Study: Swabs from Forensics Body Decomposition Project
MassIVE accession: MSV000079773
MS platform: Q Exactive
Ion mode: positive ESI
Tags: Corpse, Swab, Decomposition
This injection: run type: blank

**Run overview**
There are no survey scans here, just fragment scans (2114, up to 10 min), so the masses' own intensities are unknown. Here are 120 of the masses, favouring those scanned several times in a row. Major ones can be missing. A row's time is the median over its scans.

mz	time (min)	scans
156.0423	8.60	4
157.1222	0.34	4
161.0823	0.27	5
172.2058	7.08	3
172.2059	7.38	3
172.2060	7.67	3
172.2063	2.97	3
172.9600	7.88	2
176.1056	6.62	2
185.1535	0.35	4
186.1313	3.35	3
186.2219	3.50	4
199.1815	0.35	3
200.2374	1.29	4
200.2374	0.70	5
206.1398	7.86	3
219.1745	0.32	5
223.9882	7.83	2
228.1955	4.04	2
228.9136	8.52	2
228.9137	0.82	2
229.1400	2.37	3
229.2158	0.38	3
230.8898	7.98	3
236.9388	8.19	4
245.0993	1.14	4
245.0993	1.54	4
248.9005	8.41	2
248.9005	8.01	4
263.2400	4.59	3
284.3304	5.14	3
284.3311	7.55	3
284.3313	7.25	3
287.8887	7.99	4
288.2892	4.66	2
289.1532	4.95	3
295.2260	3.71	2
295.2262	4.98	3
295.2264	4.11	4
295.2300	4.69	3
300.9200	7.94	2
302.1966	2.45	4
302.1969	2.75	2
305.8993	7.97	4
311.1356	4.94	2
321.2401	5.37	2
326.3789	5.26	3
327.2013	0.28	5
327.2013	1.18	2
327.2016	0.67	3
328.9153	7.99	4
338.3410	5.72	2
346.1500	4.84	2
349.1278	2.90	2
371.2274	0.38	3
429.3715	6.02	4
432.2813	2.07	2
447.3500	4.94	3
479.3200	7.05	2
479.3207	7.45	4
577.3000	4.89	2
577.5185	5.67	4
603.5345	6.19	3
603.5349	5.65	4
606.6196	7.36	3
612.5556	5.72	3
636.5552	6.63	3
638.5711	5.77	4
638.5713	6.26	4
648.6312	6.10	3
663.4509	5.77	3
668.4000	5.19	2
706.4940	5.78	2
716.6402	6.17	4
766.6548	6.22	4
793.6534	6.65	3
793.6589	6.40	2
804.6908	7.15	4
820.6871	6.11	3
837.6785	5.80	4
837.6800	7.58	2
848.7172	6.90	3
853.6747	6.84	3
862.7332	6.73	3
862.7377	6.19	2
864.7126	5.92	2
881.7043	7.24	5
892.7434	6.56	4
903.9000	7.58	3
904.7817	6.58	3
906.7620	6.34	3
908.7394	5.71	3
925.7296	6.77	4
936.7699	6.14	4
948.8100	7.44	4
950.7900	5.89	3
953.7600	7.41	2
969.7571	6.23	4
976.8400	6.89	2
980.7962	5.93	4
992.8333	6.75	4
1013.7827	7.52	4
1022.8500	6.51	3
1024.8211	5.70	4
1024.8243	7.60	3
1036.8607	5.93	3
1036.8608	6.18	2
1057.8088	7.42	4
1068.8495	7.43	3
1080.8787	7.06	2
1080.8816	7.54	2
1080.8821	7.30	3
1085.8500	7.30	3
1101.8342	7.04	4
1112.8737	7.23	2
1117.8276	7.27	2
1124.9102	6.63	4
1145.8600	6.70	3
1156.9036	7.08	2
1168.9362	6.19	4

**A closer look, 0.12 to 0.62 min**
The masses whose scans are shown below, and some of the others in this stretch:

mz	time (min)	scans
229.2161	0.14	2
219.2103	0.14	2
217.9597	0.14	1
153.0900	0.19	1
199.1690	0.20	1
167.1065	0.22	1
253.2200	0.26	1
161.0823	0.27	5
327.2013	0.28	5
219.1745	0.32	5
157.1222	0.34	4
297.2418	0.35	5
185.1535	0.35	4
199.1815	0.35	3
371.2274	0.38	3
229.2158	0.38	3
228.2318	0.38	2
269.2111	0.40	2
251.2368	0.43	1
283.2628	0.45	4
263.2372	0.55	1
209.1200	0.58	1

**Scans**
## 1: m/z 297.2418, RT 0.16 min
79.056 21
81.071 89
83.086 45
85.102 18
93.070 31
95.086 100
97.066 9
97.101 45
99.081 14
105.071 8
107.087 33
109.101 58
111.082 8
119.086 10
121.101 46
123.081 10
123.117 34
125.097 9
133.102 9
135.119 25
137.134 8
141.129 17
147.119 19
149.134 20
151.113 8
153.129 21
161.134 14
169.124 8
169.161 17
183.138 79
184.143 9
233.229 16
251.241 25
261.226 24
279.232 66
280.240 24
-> Composition C18H33O3+; not identified further.

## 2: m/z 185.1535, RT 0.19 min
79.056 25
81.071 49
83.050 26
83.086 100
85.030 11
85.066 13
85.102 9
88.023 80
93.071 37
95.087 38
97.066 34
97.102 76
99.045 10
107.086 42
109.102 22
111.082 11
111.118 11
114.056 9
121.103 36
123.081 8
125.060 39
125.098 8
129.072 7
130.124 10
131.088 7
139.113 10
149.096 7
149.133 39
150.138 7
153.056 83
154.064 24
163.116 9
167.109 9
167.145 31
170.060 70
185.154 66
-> Losses from the precursor: 2 H2O to 149.133. Likely formula C11H20O2 ([M+H]+, ion C11H21O2+).

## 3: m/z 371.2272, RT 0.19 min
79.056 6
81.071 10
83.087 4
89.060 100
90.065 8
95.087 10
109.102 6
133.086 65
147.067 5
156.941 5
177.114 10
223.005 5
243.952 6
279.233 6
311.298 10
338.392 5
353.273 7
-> Likely Octaethylene glycol, OCCOCCOCCOCCOCCOCCOCCOCCO or a close isomer (C16H34O9, [M+H]+).
Candidates for C16H34O9 [M+H]+, with the chance of each:
  Octaethylene glycol, OCCOCCOCCOCCOCCOCCOCCOCCO, p=44%
  none of these, p=56%

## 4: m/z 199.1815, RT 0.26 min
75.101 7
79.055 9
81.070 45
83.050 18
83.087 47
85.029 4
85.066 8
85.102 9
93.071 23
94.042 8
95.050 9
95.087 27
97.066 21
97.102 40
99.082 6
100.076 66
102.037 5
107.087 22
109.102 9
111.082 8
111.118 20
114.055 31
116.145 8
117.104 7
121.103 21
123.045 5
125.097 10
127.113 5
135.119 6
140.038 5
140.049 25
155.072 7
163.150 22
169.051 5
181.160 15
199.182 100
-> Tentative composition C11H23N2O+. This spectrum alone may not be enough to confirm it.

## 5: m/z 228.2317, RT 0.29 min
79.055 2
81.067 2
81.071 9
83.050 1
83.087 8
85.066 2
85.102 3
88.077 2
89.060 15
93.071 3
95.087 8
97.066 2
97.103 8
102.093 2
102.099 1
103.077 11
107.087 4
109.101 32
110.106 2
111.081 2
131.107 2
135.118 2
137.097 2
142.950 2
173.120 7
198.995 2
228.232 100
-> Tentative composition C14H30NO+.

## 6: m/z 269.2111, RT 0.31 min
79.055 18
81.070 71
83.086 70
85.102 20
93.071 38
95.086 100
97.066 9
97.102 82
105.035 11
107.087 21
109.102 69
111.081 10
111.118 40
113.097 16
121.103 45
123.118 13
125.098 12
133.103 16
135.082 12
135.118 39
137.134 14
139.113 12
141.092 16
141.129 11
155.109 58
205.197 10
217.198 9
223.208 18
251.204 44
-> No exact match. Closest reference: 12-Hydroxy lauric acid, O=C(O)CCCCCCCCCCCO ([M+H-2H2O]+ 181.1587), shifted by +88.0524 (+C4H8O2). Ion formula C16H29O3+. The formula is firmer than the structure.

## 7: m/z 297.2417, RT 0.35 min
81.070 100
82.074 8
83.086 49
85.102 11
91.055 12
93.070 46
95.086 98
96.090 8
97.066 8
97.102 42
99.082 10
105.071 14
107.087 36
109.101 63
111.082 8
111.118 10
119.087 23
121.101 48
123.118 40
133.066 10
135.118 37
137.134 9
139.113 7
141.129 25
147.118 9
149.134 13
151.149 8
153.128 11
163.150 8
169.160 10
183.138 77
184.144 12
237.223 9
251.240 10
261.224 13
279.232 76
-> Composition C18H33O3+; not identified further.

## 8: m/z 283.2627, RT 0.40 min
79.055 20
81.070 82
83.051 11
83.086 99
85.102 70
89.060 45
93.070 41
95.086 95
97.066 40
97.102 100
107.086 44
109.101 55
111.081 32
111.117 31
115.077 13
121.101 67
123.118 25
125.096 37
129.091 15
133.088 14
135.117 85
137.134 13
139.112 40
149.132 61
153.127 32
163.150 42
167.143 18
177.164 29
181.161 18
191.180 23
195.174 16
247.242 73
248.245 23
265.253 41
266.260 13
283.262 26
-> Composition C18H35O2+; not identified further.

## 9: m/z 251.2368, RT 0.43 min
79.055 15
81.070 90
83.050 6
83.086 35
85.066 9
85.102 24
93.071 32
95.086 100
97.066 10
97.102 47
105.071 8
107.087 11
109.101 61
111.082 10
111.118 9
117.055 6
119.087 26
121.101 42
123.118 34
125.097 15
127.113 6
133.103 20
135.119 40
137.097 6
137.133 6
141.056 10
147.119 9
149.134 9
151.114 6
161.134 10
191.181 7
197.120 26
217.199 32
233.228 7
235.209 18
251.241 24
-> Composition C17H31O+; not identified further.

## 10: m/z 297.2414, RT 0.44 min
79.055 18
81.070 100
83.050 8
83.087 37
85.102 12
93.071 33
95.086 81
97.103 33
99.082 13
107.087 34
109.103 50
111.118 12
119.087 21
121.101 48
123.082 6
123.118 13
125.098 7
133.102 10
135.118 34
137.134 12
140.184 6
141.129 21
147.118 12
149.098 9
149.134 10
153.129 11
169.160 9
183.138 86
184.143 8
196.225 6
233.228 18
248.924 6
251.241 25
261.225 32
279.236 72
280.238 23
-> Composition C18H33O3+; not identified further.

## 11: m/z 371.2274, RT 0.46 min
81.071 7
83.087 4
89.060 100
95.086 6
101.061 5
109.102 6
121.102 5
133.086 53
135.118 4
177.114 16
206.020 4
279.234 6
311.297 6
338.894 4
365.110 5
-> Likely Octaethylene glycol, OCCOCCOCCOCCOCCOCCOCCOCCO or a close isomer (C16H34O9, [M+H]+).
Candidates for C16H34O9 [M+H]+, with the chance of each:
  Octaethylene glycol, OCCOCCOCCOCCOCCOCCOCCOCCO, p=44%
  none of these, p=56%

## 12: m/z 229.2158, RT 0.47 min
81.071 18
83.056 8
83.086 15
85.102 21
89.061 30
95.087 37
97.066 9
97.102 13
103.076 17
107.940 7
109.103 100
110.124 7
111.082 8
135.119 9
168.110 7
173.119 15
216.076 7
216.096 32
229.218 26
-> Tentatively the lipid FA 14:0 (C14H28O2, [M+H]+).

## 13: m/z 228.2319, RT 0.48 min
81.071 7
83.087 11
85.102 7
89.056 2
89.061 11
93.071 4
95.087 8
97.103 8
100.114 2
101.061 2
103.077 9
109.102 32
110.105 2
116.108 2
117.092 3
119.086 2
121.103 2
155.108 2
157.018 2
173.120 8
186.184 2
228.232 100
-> Tentative composition C14H30NO+.

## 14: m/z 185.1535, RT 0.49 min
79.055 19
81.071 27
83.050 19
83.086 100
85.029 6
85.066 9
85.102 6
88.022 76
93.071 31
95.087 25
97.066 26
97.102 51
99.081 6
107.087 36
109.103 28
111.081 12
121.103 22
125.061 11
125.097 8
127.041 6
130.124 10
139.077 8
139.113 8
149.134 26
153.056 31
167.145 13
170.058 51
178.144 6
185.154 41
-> Losses from the precursor: H2O to 167.145. Likely formula C11H20O2 ([M+H]+, ion C11H21O2+).

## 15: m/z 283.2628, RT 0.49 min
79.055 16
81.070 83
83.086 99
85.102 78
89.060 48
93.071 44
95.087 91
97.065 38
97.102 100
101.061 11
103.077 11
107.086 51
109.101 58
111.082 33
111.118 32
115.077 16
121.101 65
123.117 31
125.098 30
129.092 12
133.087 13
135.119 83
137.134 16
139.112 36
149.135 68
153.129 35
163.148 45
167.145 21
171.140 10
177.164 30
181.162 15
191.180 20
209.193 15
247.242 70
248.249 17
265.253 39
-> Composition C18H35O2+; not identified further.

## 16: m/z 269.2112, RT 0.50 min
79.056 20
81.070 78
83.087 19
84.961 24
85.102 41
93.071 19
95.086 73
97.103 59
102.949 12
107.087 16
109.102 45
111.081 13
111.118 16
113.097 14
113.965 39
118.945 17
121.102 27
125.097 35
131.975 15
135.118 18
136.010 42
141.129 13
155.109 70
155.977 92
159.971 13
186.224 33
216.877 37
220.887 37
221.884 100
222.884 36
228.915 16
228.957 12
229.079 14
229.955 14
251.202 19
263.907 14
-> Losses from the precursor: H2O to 251.202. Tentative composition C16H29O3+. Much of the strong signal is not assigned to this ion.

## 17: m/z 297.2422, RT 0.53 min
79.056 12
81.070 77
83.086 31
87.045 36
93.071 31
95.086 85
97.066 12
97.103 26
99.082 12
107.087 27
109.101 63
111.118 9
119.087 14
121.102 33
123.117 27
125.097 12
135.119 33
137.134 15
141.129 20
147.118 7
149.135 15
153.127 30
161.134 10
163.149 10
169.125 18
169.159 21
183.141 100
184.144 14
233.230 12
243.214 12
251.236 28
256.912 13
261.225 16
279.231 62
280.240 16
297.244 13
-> Losses from the precursor: H2O to 279.231, CH2O2 to 251.236. Composition C18H33O3+; not identified further.

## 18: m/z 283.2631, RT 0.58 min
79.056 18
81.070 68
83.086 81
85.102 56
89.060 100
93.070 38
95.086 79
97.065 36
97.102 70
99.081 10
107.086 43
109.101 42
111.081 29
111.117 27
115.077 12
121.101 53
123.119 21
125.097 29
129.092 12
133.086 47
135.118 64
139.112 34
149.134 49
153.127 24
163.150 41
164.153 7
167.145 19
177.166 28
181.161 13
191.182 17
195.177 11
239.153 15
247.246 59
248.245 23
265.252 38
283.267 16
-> Composition C18H35O2+; not identified further.

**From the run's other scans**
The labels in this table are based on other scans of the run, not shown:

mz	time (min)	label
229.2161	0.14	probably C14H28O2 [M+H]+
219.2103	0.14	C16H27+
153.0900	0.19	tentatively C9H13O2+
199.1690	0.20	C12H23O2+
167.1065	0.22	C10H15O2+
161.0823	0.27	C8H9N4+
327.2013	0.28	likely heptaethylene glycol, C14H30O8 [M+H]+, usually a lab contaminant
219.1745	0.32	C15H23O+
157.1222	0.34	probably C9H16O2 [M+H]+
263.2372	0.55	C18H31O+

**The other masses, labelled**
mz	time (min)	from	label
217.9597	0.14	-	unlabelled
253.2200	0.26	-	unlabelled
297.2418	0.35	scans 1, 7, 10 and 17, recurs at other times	C18H33O3+ (perhaps background, or a peak's tail)
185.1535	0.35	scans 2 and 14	probably C11H20O2 [M+H]+
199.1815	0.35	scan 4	tentatively C11H23N2O+
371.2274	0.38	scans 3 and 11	likely Octaethylene glycol or an isomer, C16H34O9 [M+H]+, usually a lab contaminant
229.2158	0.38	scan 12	tentatively FA 14:0, C14H28O2 [M+H]+
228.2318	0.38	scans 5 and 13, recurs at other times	tentatively C14H30NO+ (perhaps background, or a peak's tail)
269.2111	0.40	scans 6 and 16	C16H29O3+
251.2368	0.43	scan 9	C17H31O+
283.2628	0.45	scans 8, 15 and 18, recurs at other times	C18H35O2+ (perhaps background, or a peak's tail)
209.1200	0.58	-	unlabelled